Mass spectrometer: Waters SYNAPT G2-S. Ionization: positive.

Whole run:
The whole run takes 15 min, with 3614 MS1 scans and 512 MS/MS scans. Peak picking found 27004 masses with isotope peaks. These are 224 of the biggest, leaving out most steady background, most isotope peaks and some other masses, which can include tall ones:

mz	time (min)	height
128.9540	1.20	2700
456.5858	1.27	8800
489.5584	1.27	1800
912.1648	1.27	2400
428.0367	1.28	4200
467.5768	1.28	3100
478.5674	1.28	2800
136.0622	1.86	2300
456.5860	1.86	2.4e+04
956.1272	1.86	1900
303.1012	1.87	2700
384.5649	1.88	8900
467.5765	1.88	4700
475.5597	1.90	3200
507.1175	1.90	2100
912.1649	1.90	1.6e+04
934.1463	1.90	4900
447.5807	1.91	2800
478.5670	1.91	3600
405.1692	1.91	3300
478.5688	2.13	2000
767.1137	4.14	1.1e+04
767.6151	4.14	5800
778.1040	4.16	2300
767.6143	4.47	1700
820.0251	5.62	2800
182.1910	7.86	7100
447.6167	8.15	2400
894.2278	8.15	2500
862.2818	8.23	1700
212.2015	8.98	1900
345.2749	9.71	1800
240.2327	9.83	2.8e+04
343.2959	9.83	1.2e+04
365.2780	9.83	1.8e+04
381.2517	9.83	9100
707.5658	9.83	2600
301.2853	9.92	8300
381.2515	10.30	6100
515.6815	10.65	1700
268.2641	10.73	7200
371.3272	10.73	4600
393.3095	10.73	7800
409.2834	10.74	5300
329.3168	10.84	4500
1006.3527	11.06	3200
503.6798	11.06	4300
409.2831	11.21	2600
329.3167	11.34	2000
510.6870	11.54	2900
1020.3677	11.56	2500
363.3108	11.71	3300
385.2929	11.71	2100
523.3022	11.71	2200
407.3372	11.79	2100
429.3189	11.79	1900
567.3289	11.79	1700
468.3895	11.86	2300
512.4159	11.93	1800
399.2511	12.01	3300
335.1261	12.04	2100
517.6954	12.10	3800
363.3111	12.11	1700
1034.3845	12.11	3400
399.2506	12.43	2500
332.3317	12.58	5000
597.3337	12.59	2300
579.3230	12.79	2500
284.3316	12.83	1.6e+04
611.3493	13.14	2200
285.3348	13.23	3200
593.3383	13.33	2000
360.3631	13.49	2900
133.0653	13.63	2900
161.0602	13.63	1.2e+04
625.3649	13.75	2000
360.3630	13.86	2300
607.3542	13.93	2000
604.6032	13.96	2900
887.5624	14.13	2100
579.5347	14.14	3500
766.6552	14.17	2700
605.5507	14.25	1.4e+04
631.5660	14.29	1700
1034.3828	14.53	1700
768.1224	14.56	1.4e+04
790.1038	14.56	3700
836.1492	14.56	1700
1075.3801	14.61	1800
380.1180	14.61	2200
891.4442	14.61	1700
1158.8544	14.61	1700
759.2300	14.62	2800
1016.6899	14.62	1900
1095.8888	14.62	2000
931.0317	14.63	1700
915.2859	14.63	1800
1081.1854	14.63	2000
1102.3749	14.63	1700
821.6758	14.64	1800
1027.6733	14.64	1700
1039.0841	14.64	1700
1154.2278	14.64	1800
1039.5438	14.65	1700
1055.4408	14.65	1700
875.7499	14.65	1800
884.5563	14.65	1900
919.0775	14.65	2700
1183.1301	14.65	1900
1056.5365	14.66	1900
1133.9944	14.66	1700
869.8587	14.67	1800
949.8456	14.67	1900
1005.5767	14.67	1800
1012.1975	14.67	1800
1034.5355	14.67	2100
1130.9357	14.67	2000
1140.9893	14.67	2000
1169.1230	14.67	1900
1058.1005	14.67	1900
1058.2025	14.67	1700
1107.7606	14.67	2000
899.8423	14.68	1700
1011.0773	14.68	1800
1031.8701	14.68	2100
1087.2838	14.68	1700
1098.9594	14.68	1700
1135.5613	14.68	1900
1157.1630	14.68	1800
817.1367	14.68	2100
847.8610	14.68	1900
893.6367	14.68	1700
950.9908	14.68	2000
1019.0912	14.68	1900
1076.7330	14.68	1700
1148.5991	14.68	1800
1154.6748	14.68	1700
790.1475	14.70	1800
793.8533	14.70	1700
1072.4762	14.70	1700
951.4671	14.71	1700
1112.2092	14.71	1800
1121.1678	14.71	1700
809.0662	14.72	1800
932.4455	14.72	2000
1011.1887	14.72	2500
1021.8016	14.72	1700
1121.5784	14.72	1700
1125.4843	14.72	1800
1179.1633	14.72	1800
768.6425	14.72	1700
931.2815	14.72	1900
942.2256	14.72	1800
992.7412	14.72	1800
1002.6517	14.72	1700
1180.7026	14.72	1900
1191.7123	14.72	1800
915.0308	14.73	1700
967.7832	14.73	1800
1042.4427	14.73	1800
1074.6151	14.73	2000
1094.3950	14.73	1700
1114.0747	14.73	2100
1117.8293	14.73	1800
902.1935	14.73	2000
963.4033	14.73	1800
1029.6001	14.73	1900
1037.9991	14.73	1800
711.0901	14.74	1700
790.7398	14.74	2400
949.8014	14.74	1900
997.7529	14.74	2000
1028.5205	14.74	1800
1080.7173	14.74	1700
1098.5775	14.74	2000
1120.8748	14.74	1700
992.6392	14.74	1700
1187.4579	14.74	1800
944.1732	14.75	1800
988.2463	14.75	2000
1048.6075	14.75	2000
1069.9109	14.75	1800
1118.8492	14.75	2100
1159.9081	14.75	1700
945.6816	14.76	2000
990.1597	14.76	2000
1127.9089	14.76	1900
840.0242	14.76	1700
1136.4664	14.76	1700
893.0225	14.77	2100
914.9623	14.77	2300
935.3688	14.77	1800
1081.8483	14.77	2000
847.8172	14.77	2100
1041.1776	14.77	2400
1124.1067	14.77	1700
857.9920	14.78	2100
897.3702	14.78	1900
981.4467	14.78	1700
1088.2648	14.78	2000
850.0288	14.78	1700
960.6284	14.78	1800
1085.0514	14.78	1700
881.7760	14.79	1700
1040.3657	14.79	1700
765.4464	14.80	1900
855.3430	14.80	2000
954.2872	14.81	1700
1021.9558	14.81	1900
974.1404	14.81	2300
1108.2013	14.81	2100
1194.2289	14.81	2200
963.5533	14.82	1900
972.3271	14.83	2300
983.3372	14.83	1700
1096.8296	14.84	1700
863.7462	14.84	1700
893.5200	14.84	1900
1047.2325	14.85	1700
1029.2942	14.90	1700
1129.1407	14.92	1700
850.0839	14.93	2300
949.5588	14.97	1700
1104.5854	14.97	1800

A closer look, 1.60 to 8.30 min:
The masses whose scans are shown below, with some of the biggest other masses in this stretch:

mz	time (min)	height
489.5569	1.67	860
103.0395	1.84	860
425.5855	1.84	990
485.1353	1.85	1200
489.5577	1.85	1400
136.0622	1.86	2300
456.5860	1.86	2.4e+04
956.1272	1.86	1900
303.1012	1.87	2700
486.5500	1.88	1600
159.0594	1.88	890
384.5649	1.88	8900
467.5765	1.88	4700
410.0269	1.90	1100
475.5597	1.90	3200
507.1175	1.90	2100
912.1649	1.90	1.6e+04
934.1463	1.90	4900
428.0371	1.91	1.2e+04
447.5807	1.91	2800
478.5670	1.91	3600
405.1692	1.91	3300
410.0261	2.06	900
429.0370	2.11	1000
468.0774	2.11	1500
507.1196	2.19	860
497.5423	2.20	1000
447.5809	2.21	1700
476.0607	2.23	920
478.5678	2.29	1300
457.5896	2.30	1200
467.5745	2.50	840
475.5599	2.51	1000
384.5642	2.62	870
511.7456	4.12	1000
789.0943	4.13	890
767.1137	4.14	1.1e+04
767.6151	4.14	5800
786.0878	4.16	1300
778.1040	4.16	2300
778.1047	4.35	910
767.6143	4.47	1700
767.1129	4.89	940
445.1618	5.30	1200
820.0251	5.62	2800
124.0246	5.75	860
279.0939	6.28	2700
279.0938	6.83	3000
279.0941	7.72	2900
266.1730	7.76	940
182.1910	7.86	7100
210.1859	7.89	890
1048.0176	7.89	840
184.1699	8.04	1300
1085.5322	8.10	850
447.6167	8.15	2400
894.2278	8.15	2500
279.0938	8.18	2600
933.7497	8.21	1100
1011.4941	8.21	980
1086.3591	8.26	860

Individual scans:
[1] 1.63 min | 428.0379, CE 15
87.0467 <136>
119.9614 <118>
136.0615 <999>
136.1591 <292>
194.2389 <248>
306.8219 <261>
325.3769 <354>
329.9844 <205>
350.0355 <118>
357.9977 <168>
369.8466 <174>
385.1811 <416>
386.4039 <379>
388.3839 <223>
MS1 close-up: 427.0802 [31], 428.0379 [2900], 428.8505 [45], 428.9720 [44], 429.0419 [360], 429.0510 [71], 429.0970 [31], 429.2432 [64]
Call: The ion is C10H16N5O10P2+. This scan alone may not settle the call. Much of the strong signal is not assigned to this ion.

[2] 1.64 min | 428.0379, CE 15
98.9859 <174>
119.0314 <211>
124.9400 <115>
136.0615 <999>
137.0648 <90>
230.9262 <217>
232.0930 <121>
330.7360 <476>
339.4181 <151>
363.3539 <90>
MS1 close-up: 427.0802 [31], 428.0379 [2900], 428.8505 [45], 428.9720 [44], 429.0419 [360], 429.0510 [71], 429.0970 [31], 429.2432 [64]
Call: [M+H]+ of C10H15N5O10P2; a weak lead is Adenosine 5'-diphosphate, Nc1ncnc2c1ncn2C1OC(COP(=O)(O)OP(=O)(O)O)C(O)C1O or something close to it.
Chance of each structure for C10H15N5O10P2 [M+H]+:
Adenosine 5'-diphosphate, Nc1ncnc2c1ncn2C1OC(COP(=O)(O)OP(=O)(O)O)C(O)C1O, p=0.26
Adenosine 3',5'-diphosphate, Nc1ncnc2c1ncn2C1OC(COP(=O)(O)O)C(OP(=O)(O)O)C1O, p=0.04
adenosine-2'-5'-diphosphate, Nc1ncnc2c1ncn2C1OC(COP(=O)(O)O)C(O)C1OP(=O)(O)O, p=0.03
not listed, p=0.67

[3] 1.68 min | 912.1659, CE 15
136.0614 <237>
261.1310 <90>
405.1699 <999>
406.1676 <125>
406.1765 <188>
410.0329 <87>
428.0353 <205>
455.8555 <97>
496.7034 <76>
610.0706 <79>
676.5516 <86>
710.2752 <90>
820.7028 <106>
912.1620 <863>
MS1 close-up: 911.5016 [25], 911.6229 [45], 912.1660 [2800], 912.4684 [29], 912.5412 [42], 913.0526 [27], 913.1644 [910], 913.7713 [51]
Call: Tentatively 3-Hydroxy-3-methylglutaryl-CoA, CC(O)(CC(=O)O)CC(=O)SCCNC(=O)CCNC(=O)C(O)C(C)(C)COP(=O)(O)OP(=O)(O)OCC1OC(n2cnc3c(N)ncnc32)C(O)C1OP(=O)(O)O (C27H44N7O20P3S, [M+H]+). Class: Fatty Acyls.
Fragment ions:
912.1620: C27H45N7O20P3S+ (precursor)
710.2752: C26H45N7O14P+
Chance of each structure for C27H44N7O20P3S [M+H]+:
3-Hydroxy-3-methylglutaryl-CoA, CC(O)(CC(=O)O)CC(=O)SCCNC(=O)CCNC(=O)C(O)C(C)(C)COP(=O)(O)OP(=O)(O)OCC1OC(n2cnc3c(N)ncnc32)C(O)C1OP(=O)(O)O, p=0.61
CC(C)(COP(=O)(O)OP(=O)(O)OCC1OC(n2cnc3c(N)ncnc32)C(O)C1OP(=O)(O)O)C(O)C(=O)NCCC(=O)NCCSC(=O)CCC(O)CC(=O)O, p=0.08
CC(CC(=O)O)C(O)C(=O)SCCNC(=O)CCNC(=O)C(O)C(C)(C)COP(=O)(O)OP(=O)(O)OCC1OC(n2cnc3c(N)ncnc32)C(O)C1OP(=O)(O)O, p=0.05
3-Hydroxyadipyl-CoA, CC(C)(COP(=O)(O)OP(=O)(O)OCC1OC(n2cnc3c(N)ncnc32)C(O)C1OP(=O)(O)O)C(O)C(=O)NCCC(=O)NCCSC(=O)CC(O)CCC(=O)O, p=0.03
CCC(O)(CC(=O)O)C(=O)SCCNC(=O)CCNC(=O)C(O)C(C)(C)COP(=O)(O)OP(=O)(O)OCC1OC(n2cnc3c(N)ncnc32)C(O)C1OP(=O)(O)O, p=0.03
not listed, p=0.20

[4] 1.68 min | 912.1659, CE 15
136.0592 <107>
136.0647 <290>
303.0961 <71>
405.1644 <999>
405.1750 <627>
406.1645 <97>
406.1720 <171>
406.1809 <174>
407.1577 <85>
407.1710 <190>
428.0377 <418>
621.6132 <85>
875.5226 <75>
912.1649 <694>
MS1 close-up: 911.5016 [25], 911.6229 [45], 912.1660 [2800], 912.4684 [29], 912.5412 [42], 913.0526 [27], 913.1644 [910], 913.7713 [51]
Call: [M+H]+ of C27H44N7O20P3S, probably 3-Hydroxy-3-methylglutaryl-CoA, CC(O)(CC(=O)O)CC(=O)SCCNC(=O)CCNC(=O)C(O)C(C)(C)COP(=O)(O)OP(=O)(O)OCC1OC(n2cnc3c(N)ncnc32)C(O)C1OP(=O)(O)O. Class: Fatty Acyls.
Fragment ions:
912.1649: C27H45N7O20P3S+ (precursor)
136.0592: C4H10NO4+
Chance of each structure for C27H44N7O20P3S [M+H]+:
3-Hydroxy-3-methylglutaryl-CoA, CC(O)(CC(=O)O)CC(=O)SCCNC(=O)CCNC(=O)C(O)C(C)(C)COP(=O)(O)OP(=O)(O)OCC1OC(n2cnc3c(N)ncnc32)C(O)C1OP(=O)(O)O, p=0.77
not listed, p=0.23

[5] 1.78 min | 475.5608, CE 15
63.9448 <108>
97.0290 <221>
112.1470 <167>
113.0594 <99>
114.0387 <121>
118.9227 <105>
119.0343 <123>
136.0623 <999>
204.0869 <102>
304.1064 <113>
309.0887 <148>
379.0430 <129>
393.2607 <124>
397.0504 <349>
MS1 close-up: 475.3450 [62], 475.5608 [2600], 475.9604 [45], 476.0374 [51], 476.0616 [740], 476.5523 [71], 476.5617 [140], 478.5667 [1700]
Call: Reads as multiply charged ion. Another ion of the same compound would help confirm this.

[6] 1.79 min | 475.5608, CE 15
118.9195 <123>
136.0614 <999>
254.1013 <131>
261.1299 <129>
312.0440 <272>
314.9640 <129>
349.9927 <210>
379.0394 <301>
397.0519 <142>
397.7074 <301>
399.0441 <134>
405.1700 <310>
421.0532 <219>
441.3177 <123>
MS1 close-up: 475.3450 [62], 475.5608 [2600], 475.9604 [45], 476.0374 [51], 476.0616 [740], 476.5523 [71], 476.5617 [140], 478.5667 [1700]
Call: Reads as multiply charged ion. Another ion of the same compound would help confirm this.

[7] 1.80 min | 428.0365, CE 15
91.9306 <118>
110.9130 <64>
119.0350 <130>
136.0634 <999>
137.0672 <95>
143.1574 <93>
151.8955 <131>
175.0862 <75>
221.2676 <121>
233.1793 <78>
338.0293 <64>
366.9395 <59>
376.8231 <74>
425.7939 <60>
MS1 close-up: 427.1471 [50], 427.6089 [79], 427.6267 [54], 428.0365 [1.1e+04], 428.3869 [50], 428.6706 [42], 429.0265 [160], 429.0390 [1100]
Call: Elutes with scan 4, whose fragments include this mass, so it may be a piece broken off in the ion source. Going by this scan only: Likely formula C10H15N5O10P2 ([M+H]+, ion C10H16N5O10P2+). Class: Purine nucleotides.
Chance of each structure for C10H15N5O10P2 [M+H]+:
Adenosine 5'-diphosphate, Nc1ncnc2c1ncn2C1OC(COP(=O)(O)OP(=O)(O)O)C(O)C1O, p=0.09
Nc1ncnc2c1ncn2C1OC(CO)C(OP(=O)(O)OP(=O)(O)O)C1O, p=0.03
not listed, p=0.88

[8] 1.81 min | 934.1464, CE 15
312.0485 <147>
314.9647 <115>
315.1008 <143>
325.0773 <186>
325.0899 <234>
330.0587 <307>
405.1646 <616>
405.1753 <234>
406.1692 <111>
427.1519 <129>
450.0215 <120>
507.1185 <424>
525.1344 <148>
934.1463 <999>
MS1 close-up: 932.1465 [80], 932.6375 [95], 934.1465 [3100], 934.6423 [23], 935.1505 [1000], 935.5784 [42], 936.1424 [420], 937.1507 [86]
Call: Elutes with scan 4, and the two masses fit one molecule, C27H44N7O20P3S, as [M+H]+ there and [M+Na]+ here. Likely 3-Hydroxy-3-methylglutaryl-CoA, CC(O)(CC(=O)O)CC(=O)SCCNC(=O)CCNC(=O)C(O)C(C)(C)COP(=O)(O)OP(=O)(O)OCC1OC(n2cnc3c(N)ncnc32)C(O)C1OP(=O)(O)O or a close isomer (C27H44N7O20P3S, [M+Na]+). Class: Fatty Acyls.
Chance of each structure for C27H44N7O20P3S [M+Na]+:
3-Hydroxy-3-methylglutaryl-CoA, CC(O)(CC(=O)O)CC(=O)SCCNC(=O)CCNC(=O)C(O)C(C)(C)COP(=O)(O)OP(=O)(O)OCC1OC(n2cnc3c(N)ncnc32)C(O)C1OP(=O)(O)O, p=0.24
3-Hydroxyadipyl-CoA, CC(C)(COP(=O)(O)OP(=O)(O)OCC1OC(n2cnc3c(N)ncnc32)C(O)C1OP(=O)(O)O)C(O)C(=O)NCCC(=O)NCCSC(=O)CC(O)CCC(=O)O, p=0.07
CC(O)(CCC(=O)O)C(=O)SCCNC(=O)CCNC(=O)C(O)C(C)(C)COP(=O)(O)OP(=O)(O)OCC1OC(n2cnc3c(N)ncnc32)C(O)C1OP(=O)(O)O, p=0.05
CC(C)(COP(=O)(O)OP(=O)(O)OCC1OC(n2cnc3c(N)ncnc32)C(O)C1OP(=O)(O)O)C(O)C(=O)NCCC(=O)NCCSC(=O)C(O)CC(=O)CCO, p=0.04
CC(C)(COP(=O)(O)OP(=O)(O)OCC1OC(n2cnc3c(N)ncnc32)C(O)C1OP(=O)(O)O)C(O)C(=O)NCCC(=O)NCCSC(=O)C(CO)CCC(=O)O, p=0.04
not listed, p=0.56

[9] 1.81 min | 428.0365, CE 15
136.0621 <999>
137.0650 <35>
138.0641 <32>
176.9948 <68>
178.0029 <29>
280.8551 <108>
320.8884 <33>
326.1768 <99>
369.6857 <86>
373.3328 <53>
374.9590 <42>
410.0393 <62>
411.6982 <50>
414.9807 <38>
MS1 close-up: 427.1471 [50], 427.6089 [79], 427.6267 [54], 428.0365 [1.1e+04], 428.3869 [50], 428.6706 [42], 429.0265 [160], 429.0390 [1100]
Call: Comes out with scan 4, which has this ion among its fragments, so it may be a piece broken off in the ion source. Without that clue: [M+H]+ of C10H15N5O10P2; a weak lead is Adenosine 5'-diphosphate, Nc1ncnc2c1ncn2C1OC(COP(=O)(O)OP(=O)(O)O)C(O)C1O or something close to it.

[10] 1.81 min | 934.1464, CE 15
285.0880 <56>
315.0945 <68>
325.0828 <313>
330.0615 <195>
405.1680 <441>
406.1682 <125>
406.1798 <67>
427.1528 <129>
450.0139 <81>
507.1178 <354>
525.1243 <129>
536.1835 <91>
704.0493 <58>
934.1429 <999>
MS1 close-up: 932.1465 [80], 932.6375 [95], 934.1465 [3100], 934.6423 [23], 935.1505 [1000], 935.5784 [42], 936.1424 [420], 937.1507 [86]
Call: Appears at about the same time as scan 4, and together they fit one molecule, C27H44N7O20P3S, as [M+H]+ there and [M+Na]+ here. Tentatively 3-Hydroxy-3-methylglutaryl-CoA, CC(O)(CC(=O)O)CC(=O)SCCNC(=O)CCNC(=O)C(O)C(C)(C)COP(=O)(O)OP(=O)(O)OCC1OC(n2cnc3c(N)ncnc32)C(O)C1OP(=O)(O)O (C27H44N7O20P3S, [M+Na]+).
Chance of each structure for C27H44N7O20P3S [M+Na]+:
3-Hydroxy-3-methylglutaryl-CoA, CC(O)(CC(=O)O)CC(=O)SCCNC(=O)CCNC(=O)C(O)C(C)(C)COP(=O)(O)OP(=O)(O)OCC1OC(n2cnc3c(N)ncnc32)C(O)C1OP(=O)(O)O, p=0.53
CC(CC(=O)O)C(O)C(=O)SCCNC(=O)CCNC(=O)C(O)C(C)(C)COP(=O)(O)OP(=O)(O)OCC1OC(n2cnc3c(N)ncnc32)C(O)C1OP(=O)(O)O, p=0.07
3-Hydroxyadipyl-CoA, CC(C)(COP(=O)(O)OP(=O)(O)OCC1OC(n2cnc3c(N)ncnc32)C(O)C1OP(=O)(O)O)C(O)C(=O)NCCC(=O)NCCSC(=O)CC(O)CCC(=O)O, p=0.06
CC(C(=O)SCCNC(=O)CCNC(=O)C(O)C(C)(C)COP(=O)(O)OP(=O)(O)OCC1OC(n2cnc3c(N)ncnc32)C(O)C1OP(=O)(O)O)C(O)CC(=O)O, p=0.06
CC(C)(COP(=O)(O)OP(=O)(O)OCC1OC(n2cnc3c(N)ncnc32)C(O)C1OP(=O)(O)O)C(O)C(=O)NCCC(=O)NCCSC(=O)CCC(O)CC(=O)O, p=0.04
not listed, p=0.24

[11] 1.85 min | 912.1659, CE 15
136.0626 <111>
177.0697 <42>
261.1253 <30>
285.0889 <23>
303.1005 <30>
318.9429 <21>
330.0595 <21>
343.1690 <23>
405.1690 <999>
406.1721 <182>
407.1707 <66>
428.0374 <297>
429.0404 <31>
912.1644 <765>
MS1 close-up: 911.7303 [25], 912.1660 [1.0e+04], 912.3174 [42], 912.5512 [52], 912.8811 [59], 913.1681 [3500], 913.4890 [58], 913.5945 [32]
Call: 3-Hydroxy-3-methylglutaryl-CoA, CC(O)(CC(=O)O)CC(=O)SCCNC(=O)CCNC(=O)C(O)C(C)(C)COP(=O)(O)OP(=O)(O)OCC1OC(n2cnc3c(N)ncnc32)C(O)C1OP(=O)(O)O or a close isomer (C27H44N7O20P3S, [M+H]+). Class: Fatty Acyls.
Chance of each structure for C27H44N7O20P3S [M+H]+:
3-Hydroxy-3-methylglutaryl-CoA, CC(O)(CC(=O)O)CC(=O)SCCNC(=O)CCNC(=O)C(O)C(C)(C)COP(=O)(O)OP(=O)(O)OCC1OC(n2cnc3c(N)ncnc32)C(O)C1OP(=O)(O)O, p=0.37
CC(O)(CCC(=O)O)C(=O)SCCNC(=O)CCNC(=O)C(O)C(C)(C)COP(=O)(O)OP(=O)(O)OCC1OC(n2cnc3c(N)ncnc32)C(O)C1OP(=O)(O)O, p=0.05
CC(O)(CCC(=O)SCCNC(=O)CCNC(=O)C(O)C(C)(C)COP(=O)(O)OP(=O)(O)OCC1OC(n2cnc3c(N)ncnc32)C(O)C1OP(=O)(O)O)C(=O)O, p=0.03
not listed, p=0.55

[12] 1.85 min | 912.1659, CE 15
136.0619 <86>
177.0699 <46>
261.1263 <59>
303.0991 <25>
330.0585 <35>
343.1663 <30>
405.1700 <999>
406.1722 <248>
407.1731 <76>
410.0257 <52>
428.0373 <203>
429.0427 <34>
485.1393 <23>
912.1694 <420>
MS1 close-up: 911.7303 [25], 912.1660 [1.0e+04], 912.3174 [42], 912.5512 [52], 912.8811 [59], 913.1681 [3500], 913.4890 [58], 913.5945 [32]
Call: 3-Hydroxy-3-methylglutaryl-CoA, CC(O)(CC(=O)O)CC(=O)SCCNC(=O)CCNC(=O)C(O)C(C)(C)COP(=O)(O)OP(=O)(O)OCC1OC(n2cnc3c(N)ncnc32)C(O)C1OP(=O)(O)O or a close isomer (C27H44N7O20P3S, [M+H]+). Class: Fatty Acyls.
Chance of each structure for C27H44N7O20P3S [M+H]+:
3-Hydroxy-3-methylglutaryl-CoA, CC(O)(CC(=O)O)CC(=O)SCCNC(=O)CCNC(=O)C(O)C(C)(C)COP(=O)(O)OP(=O)(O)OCC1OC(n2cnc3c(N)ncnc32)C(O)C1OP(=O)(O)O, p=0.38
CC(O)(CCC(=O)O)C(=O)SCCNC(=O)CCNC(=O)C(O)C(C)(C)COP(=O)(O)OP(=O)(O)OCC1OC(n2cnc3c(N)ncnc32)C(O)C1OP(=O)(O)O, p=0.05
CC(O)(CCC(=O)SCCNC(=O)CCNC(=O)C(O)C(C)(C)COP(=O)(O)OP(=O)(O)OCC1OC(n2cnc3c(N)ncnc32)C(O)C1OP(=O)(O)O)C(=O)O, p=0.03
not listed, p=0.54

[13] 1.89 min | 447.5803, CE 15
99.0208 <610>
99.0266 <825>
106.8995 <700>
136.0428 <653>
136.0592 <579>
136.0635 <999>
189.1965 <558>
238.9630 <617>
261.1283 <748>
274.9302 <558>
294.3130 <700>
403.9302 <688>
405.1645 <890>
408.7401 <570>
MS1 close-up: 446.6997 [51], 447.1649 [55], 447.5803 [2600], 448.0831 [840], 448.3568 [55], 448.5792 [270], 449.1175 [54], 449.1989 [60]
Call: Reads as multiply charged ion. Another ion of the same compound would help confirm this.

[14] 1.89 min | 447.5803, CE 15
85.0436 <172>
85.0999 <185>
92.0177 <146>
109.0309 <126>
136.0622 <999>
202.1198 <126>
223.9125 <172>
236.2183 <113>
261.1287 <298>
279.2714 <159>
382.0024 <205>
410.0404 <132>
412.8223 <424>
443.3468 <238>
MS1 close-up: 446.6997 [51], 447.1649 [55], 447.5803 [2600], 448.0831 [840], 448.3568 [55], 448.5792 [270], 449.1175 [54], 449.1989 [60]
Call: Reads as multiply charged ion. Another ion of the same compound would help confirm this.

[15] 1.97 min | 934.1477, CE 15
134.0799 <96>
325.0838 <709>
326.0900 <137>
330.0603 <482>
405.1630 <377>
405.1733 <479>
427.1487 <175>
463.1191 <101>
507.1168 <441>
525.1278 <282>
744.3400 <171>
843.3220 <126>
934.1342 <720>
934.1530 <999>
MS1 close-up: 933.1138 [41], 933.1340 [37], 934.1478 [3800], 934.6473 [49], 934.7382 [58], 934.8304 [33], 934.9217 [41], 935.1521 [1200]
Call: This mass peaks at the same time as that of scan 4, and the two masses fit one molecule, C27H44N7O20P3S, as [M+H]+ there and [M+Na]+ here. That would make the ion C27H44N7NaO20P3S+.
Fragment ions:
934.1530: C27H44N7NaO20P3S+ (precursor)
934.1342: C27H44N7NaO20P3S+ (precursor)
134.0799: C5H12NO3+
Chance of each structure for C27H44N7O20P3S [M+Na]+:
3-Hydroxy-3-methylglutaryl-CoA, CC(O)(CC(=O)O)CC(=O)SCCNC(=O)CCNC(=O)C(O)C(C)(C)COP(=O)(O)OP(=O)(O)OCC1OC(n2cnc3c(N)ncnc32)C(O)C1OP(=O)(O)O, p=0.24
3-Hydroxyadipyl-CoA, CC(C)(COP(=O)(O)OP(=O)(O)OCC1OC(n2cnc3c(N)ncnc32)C(O)C1OP(=O)(O)O)C(O)C(=O)NCCC(=O)NCCSC(=O)CC(O)CCC(=O)O, p=0.04
CC(O)(CCC(=O)O)C(=O)SCCNC(=O)CCNC(=O)C(O)C(C)(C)COP(=O)(O)OP(=O)(O)OCC1OC(n2cnc3c(N)ncnc32)C(O)C1OP(=O)(O)O, p=0.04
not listed, p=0.68

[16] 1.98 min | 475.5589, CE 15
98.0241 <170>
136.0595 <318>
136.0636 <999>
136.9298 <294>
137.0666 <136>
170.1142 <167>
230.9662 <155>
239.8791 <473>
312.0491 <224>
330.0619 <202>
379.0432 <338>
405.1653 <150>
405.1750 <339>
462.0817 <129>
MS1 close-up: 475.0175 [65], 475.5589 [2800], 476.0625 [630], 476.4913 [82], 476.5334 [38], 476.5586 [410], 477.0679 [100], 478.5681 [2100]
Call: Reads as multiply charged ion. Another ion of the same compound would help confirm this.

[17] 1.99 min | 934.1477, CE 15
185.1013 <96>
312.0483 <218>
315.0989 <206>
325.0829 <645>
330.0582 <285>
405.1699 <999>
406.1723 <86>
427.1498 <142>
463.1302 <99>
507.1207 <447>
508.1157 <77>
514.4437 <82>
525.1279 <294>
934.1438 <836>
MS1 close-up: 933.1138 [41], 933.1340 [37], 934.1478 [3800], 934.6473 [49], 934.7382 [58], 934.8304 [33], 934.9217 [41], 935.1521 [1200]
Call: This mass peaks at the same time as that of scan 4, and the two masses fit one molecule, C27H44N7O20P3S, as [M+H]+ there and [M+Na]+ here. Likely 3-Hydroxy-3-methylglutaryl-CoA, CC(O)(CC(=O)O)CC(=O)SCCNC(=O)CCNC(=O)C(O)C(C)(C)COP(=O)(O)OP(=O)(O)OCC1OC(n2cnc3c(N)ncnc32)C(O)C1OP(=O)(O)O or a close isomer (C27H44N7O20P3S, [M+Na]+).
Chance of each structure for C27H44N7O20P3S [M+Na]+:
3-Hydroxy-3-methylglutaryl-CoA, CC(O)(CC(=O)O)CC(=O)SCCNC(=O)CCNC(=O)C(O)C(C)(C)COP(=O)(O)OP(=O)(O)OCC1OC(n2cnc3c(N)ncnc32)C(O)C1OP(=O)(O)O, p=0.24
3-Hydroxyadipyl-CoA, CC(C)(COP(=O)(O)OP(=O)(O)OCC1OC(n2cnc3c(N)ncnc32)C(O)C1OP(=O)(O)O)C(O)C(=O)NCCC(=O)NCCSC(=O)CC(O)CCC(=O)O, p=0.06
CC(C)(COP(=O)(O)OP(=O)(O)OCC1OC(n2cnc3c(N)ncnc32)C(O)C1OP(=O)(O)O)C(O)C(=O)NCCC(=O)NCCSC(=O)C(CO)CCC(=O)O, p=0.05
CC(O)(CCC(=O)SCCNC(=O)CCNC(=O)C(O)C(C)(C)COP(=O)(O)OP(=O)(O)OCC1OC(n2cnc3c(N)ncnc32)C(O)C1OP(=O)(O)O)C(=O)O, p=0.05
not listed, p=0.60

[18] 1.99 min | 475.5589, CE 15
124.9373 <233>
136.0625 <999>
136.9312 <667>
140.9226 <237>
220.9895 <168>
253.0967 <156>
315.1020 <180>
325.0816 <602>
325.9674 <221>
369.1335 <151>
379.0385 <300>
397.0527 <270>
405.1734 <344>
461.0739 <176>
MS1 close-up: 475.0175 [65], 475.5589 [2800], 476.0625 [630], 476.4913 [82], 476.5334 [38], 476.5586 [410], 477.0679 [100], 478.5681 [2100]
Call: Reads as multiply charged ion. Another ion of the same compound would help confirm this.

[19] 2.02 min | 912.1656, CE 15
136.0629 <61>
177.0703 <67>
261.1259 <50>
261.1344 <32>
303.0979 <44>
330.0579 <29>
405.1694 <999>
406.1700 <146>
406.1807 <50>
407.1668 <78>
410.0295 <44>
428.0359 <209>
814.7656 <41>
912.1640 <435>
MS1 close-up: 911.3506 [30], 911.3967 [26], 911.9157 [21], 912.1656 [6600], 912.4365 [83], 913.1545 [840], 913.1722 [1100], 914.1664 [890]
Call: 3-Hydroxy-3-methylglutaryl-CoA, CC(O)(CC(=O)O)CC(=O)SCCNC(=O)CCNC(=O)C(O)C(C)(C)COP(=O)(O)OP(=O)(O)OCC1OC(n2cnc3c(N)ncnc32)C(O)C1OP(=O)(O)O or a close isomer (C27H44N7O20P3S, [M+H]+). Class: Fatty Acyls.
Chance of each structure for C27H44N7O20P3S [M+H]+:
3-Hydroxy-3-methylglutaryl-CoA, CC(O)(CC(=O)O)CC(=O)SCCNC(=O)CCNC(=O)C(O)C(C)(C)COP(=O)(O)OP(=O)(O)OCC1OC(n2cnc3c(N)ncnc32)C(O)C1OP(=O)(O)O, p=0.37
CC(O)(CCC(=O)O)C(=O)SCCNC(=O)CCNC(=O)C(O)C(C)(C)COP(=O)(O)OP(=O)(O)OCC1OC(n2cnc3c(N)ncnc32)C(O)C1OP(=O)(O)O, p=0.05
CC(O)(CCC(=O)SCCNC(=O)CCNC(=O)C(O)C(C)(C)COP(=O)(O)OP(=O)(O)OCC1OC(n2cnc3c(N)ncnc32)C(O)C1OP(=O)(O)O)C(=O)O, p=0.03
not listed, p=0.55

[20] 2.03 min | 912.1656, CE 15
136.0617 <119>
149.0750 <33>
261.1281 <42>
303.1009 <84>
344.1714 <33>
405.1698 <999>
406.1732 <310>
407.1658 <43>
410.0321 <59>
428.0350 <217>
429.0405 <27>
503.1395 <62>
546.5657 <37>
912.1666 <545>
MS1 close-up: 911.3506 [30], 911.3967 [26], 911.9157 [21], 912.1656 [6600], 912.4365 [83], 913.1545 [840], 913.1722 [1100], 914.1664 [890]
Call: 3-Hydroxy-3-methylglutaryl-CoA, CC(O)(CC(=O)O)CC(=O)SCCNC(=O)CCNC(=O)C(O)C(C)(C)COP(=O)(O)OP(=O)(O)OCC1OC(n2cnc3c(N)ncnc32)C(O)C1OP(=O)(O)O or a close isomer (C27H44N7O20P3S, [M+H]+).
Chance of each structure for C27H44N7O20P3S [M+H]+:
3-Hydroxy-3-methylglutaryl-CoA, CC(O)(CC(=O)O)CC(=O)SCCNC(=O)CCNC(=O)C(O)C(C)(C)COP(=O)(O)OP(=O)(O)OCC1OC(n2cnc3c(N)ncnc32)C(O)C1OP(=O)(O)O, p=0.37
CC(O)(CCC(=O)O)C(=O)SCCNC(=O)CCNC(=O)C(O)C(C)(C)COP(=O)(O)OP(=O)(O)OCC1OC(n2cnc3c(N)ncnc32)C(O)C1OP(=O)(O)O, p=0.05
CC(O)(CCC(=O)SCCNC(=O)CCNC(=O)C(O)C(C)(C)COP(=O)(O)OP(=O)(O)OCC1OC(n2cnc3c(N)ncnc32)C(O)C1OP(=O)(O)O)C(=O)O, p=0.03
not listed, p=0.55

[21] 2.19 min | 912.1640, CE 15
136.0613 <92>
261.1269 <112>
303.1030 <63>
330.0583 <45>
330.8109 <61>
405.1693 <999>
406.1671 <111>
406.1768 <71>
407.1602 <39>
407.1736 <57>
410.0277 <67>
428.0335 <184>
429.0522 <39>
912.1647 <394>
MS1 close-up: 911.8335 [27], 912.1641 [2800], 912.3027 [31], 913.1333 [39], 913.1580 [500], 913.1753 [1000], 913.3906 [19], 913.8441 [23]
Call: 3-Hydroxy-3-methylglutaryl-CoA, CC(O)(CC(=O)O)CC(=O)SCCNC(=O)CCNC(=O)C(O)C(C)(C)COP(=O)(O)OP(=O)(O)OCC1OC(n2cnc3c(N)ncnc32)C(O)C1OP(=O)(O)O or a close isomer (C27H44N7O20P3S, [M+H]+). Class: Fatty Acyls.
Chance of each structure for C27H44N7O20P3S [M+H]+:
3-Hydroxy-3-methylglutaryl-CoA, CC(O)(CC(=O)O)CC(=O)SCCNC(=O)CCNC(=O)C(O)C(C)(C)COP(=O)(O)OP(=O)(O)OCC1OC(n2cnc3c(N)ncnc32)C(O)C1OP(=O)(O)O, p=0.36
CC(O)(CCC(=O)O)C(=O)SCCNC(=O)CCNC(=O)C(O)C(C)(C)COP(=O)(O)OP(=O)(O)OCC1OC(n2cnc3c(N)ncnc32)C(O)C1OP(=O)(O)O, p=0.05
CC(O)(CCC(=O)SCCNC(=O)CCNC(=O)C(O)C(C)(C)COP(=O)(O)OP(=O)(O)OCC1OC(n2cnc3c(N)ncnc32)C(O)C1OP(=O)(O)O)C(=O)O, p=0.03
not listed, p=0.56

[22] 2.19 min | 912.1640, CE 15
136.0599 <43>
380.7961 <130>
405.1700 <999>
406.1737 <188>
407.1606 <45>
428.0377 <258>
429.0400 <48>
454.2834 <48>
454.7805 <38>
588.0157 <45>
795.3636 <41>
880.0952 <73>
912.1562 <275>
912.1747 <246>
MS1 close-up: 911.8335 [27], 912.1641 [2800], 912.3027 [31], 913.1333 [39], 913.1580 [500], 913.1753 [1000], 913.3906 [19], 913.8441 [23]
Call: 3-Hydroxy-3-methylglutaryl-CoA, CC(O)(CC(=O)O)CC(=O)SCCNC(=O)CCNC(=O)C(O)C(C)(C)COP(=O)(O)OP(=O)(O)OCC1OC(n2cnc3c(N)ncnc32)C(O)C1OP(=O)(O)O or a close isomer (C27H44N7O20P3S, [M+H]+). Class: Fatty Acyls.
Chance of each structure for C27H44N7O20P3S [M+H]+:
3-Hydroxy-3-methylglutaryl-CoA, CC(O)(CC(=O)O)CC(=O)SCCNC(=O)CCNC(=O)C(O)C(C)(C)COP(=O)(O)OP(=O)(O)OCC1OC(n2cnc3c(N)ncnc32)C(O)C1OP(=O)(O)O, p=0.36
CC(O)(CCC(=O)O)C(=O)SCCNC(=O)CCNC(=O)C(O)C(C)(C)COP(=O)(O)OP(=O)(O)OCC1OC(n2cnc3c(N)ncnc32)C(O)C1OP(=O)(O)O, p=0.05
CC(O)(CCC(=O)SCCNC(=O)CCNC(=O)C(O)C(C)(C)COP(=O)(O)OP(=O)(O)OCC1OC(n2cnc3c(N)ncnc32)C(O)C1OP(=O)(O)O)C(=O)O, p=0.03
not listed, p=0.56

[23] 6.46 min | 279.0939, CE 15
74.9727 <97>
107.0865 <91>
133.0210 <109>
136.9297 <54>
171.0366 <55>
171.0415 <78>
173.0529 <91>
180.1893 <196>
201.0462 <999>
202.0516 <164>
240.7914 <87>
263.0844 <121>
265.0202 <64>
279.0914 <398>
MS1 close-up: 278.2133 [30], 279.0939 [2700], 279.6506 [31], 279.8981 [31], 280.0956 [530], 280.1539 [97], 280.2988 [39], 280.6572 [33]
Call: C18H15OP, seen as [M+H]+; assigned to Triphenylphosphine oxide, O=P(c1ccccc1)(c1ccccc1)c1ccccc1. Class: Benzene and substituted derivatives.
Fragment ions:
279.0914: C18H16OP+ (precursor)
201.0462: C12H10OP+ (loss of C6H6)
Chance of each structure for C18H15OP [M+H]+:
Triphenylphosphine oxide, O=P(c1ccccc1)(c1ccccc1)c1ccccc1, p=1.00
not listed, p=0.00

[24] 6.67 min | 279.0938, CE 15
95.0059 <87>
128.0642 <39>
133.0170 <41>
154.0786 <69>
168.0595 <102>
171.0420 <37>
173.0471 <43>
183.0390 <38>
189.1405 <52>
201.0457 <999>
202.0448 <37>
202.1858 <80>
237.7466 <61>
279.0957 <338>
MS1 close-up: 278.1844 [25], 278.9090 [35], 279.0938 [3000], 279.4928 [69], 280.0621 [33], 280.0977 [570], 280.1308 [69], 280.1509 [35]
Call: C18H15OP, seen as [M+H]+; assigned to Triphenylphosphine oxide, O=P(c1ccccc1)(c1ccccc1)c1ccccc1. Class: Benzene and substituted derivatives.
Fragment ions:
201.0457: C12H10OP+ (loss of C6H6)
Chance of each structure for C18H15OP [M+H]+:
Triphenylphosphine oxide, O=P(c1ccccc1)(c1ccccc1)c1ccccc1, p=1.00
not listed, p=0.00

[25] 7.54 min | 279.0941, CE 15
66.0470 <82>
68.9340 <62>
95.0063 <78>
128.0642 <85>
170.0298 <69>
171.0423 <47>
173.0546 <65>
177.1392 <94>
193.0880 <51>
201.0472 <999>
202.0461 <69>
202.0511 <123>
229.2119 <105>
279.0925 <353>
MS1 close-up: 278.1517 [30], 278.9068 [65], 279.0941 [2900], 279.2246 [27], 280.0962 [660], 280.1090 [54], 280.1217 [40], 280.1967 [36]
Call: C18H15OP, seen as [M+H]+; assigned to Triphenylphosphine oxide, O=P(c1ccccc1)(c1ccccc1)c1ccccc1. Class: Benzene and substituted derivatives.
Fragment ions:
279.0925: C18H16OP+ (precursor)
201.0472: C12H10OP+ (loss of C6H6)
Chance of each structure for C18H15OP [M+H]+:
Triphenylphosphine oxide, O=P(c1ccccc1)(c1ccccc1)c1ccccc1, p=1.00
not listed, p=0.00

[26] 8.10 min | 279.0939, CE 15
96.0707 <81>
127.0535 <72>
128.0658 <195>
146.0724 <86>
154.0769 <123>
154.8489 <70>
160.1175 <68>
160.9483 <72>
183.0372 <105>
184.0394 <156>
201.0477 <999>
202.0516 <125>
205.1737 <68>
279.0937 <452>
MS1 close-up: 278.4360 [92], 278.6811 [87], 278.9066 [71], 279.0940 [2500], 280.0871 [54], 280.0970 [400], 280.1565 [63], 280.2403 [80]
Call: C18H15OP, seen as [M+H]+; assigned to Triphenylphosphine oxide, O=P(c1ccccc1)(c1ccccc1)c1ccccc1.
Fragment ions:
279.0937: C18H16OP+ (precursor)
201.0477: C12H10OP+ (loss of C6H6)
Chance of each structure for C18H15OP [M+H]+:
Triphenylphosphine oxide, O=P(c1ccccc1)(c1ccccc1)c1ccccc1, p=1.00
not listed, p=0.00

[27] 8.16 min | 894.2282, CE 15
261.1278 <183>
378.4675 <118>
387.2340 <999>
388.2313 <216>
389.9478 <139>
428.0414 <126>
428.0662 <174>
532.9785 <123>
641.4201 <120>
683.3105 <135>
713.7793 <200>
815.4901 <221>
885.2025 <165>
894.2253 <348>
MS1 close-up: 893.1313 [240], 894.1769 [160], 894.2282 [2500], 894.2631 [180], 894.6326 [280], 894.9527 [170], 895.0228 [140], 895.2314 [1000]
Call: Likely formula C29H50N7O17P3S ([M+H]+, ion C29H51N7O17P3S+). Class: Fatty Acyls.
Chance of each structure for C29H50N7O17P3S [M+H]+:
octanoyl-CoA, CCCCCCCC(=O)SCCNC(=O)CCNC(=O)C(O)C(C)(C)COP(=O)(O)OP(=O)(O)OCC1OC(n2cnc3c(N)ncnc32)C(O)C1OP(=O)(O)O, p=0.46
Valproyl-CoA, CCCC(CCC)C(=O)SCCNC(=O)CCNC(=O)C(O)C(C)(C)COP(=O)(O)OP(=O)(O)OCC1OC(n2cnc3c(N)ncnc32)C(O)C1OP(=O)(O)O, p=0.07
CCCCC(C)CC(=O)SCCNC(=O)CCNC(=O)C(O)C(C)(C)COP(=O)(O)OP(=O)(O)OCC1OC(n2cnc3c(N)ncnc32)C(O)C1OP(=O)(O)O, p=0.05
CCC(C)CCCC(=O)SCCNC(=O)CCNC(=O)C(O)C(C)(C)COP(=O)(O)OP(=O)(O)OCC1OC(n2cnc3c(N)ncnc32)C(O)C1OP(=O)(O)O, p=0.03
CCCCCC(C)C(=O)SCCNC(=O)CCNC(=O)C(O)C(C)(C)COP(=O)(O)OP(=O)(O)OCC1OC(n2cnc3c(N)ncnc32)C(O)C1OP(=O)(O)O, p=0.03
not listed, p=0.36

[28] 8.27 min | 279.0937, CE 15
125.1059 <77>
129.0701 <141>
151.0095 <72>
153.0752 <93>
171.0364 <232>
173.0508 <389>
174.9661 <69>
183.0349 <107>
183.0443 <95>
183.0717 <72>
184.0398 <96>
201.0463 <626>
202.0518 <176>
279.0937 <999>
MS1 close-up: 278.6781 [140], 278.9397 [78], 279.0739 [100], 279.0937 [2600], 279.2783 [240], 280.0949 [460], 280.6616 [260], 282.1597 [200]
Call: C18H15OP, seen as [M+H]+; assigned to Triphenylphosphine oxide, O=P(c1ccccc1)(c1ccccc1)c1ccccc1.
Fragment ions:
279.0937: C18H16OP+ (precursor)
201.0463: C12H10OP+ (loss of C6H6)
Chance of each structure for C18H15OP [M+H]+:
Triphenylphosphine oxide, O=P(c1ccccc1)(c1ccccc1)c1ccccc1, p=1.00
not listed, p=0.00

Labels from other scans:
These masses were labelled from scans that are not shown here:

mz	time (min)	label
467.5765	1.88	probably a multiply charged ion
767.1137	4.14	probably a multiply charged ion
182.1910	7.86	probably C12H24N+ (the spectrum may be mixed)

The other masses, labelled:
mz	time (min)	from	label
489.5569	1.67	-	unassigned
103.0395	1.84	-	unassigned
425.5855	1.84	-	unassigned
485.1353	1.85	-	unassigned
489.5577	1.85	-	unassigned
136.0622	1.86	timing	probably an in-source fragment of the molecule that gives 912.1649 (likely 3-Hydroxy-3-methylglutaryl-CoA)
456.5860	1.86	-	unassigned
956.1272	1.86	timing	probably [M+2Na-H]+ of the molecule that gives 912.1649 (likely 3-Hydroxy-3-methylglutaryl-CoA)
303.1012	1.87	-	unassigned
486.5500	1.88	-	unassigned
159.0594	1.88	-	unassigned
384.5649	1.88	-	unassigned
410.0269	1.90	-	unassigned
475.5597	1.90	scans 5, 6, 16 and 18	probably a multiply charged ion
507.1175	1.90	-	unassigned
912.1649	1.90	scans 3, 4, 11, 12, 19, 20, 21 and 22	likely 3-Hydroxy-3-methylglutaryl-CoA, C27H44N7O20P3S [M+H]+
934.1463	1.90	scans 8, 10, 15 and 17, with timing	probably [M+Na]+ of the molecule that gives 912.1649 (likely 3-Hydroxy-3-methylglutaryl-CoA)
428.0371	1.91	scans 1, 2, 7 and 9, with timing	tentatively Adenosine 5'-diphosphate or an isomer, C10H15N5O10P2 [M+H]+, though it may just be an in-source fragment of the molecule that gives 912.1649 (likely 3-Hydroxy-3-methylglutaryl-CoA)
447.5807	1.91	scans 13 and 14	probably a multiply charged ion
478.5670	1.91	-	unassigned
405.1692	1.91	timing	probably an in-source fragment of the molecule that gives 912.1649 (likely 3-Hydroxy-3-methylglutaryl-CoA)
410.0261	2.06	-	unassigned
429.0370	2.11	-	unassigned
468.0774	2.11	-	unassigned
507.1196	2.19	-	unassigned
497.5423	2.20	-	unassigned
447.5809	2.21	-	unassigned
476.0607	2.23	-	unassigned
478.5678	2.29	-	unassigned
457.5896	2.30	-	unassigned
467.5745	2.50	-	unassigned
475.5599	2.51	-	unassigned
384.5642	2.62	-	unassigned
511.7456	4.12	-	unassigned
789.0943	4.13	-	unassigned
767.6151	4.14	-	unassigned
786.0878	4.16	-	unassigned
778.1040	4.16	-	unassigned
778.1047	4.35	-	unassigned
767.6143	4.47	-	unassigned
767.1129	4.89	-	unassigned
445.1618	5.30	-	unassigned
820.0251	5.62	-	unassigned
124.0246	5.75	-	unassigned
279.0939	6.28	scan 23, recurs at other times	Triphenylphosphine oxide, C18H15OP [M+H]+, usually a lab contaminant (perhaps background, or a peak's tail)
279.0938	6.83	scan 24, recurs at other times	Triphenylphosphine oxide, C18H15OP [M+H]+, usually a lab contaminant (perhaps background, or a peak's tail)
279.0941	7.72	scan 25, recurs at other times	Triphenylphosphine oxide, C18H15OP [M+H]+, usually a lab contaminant (perhaps background, or a peak's tail)
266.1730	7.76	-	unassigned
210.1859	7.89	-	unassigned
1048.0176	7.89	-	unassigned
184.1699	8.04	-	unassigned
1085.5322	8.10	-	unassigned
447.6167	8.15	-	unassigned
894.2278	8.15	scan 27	probably C29H50N7O17P3S [M+H]+
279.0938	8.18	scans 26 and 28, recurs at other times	Triphenylphosphine oxide, C18H15OP [M+H]+, usually a lab contaminant (perhaps background, or a peak's tail)
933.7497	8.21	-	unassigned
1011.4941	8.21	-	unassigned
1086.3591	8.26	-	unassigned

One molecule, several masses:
- At 1.90 min, 5 masses probably come from one molecule, likely 3-Hydroxy-3-methylglutaryl-CoA (C27H44N7O20P3S): 912.1649 [M+H]+, 934.1463 [M+Na]+, 956.1272 [M+2Na-H]+, 136.0622 fragment and 405.1692 fragment.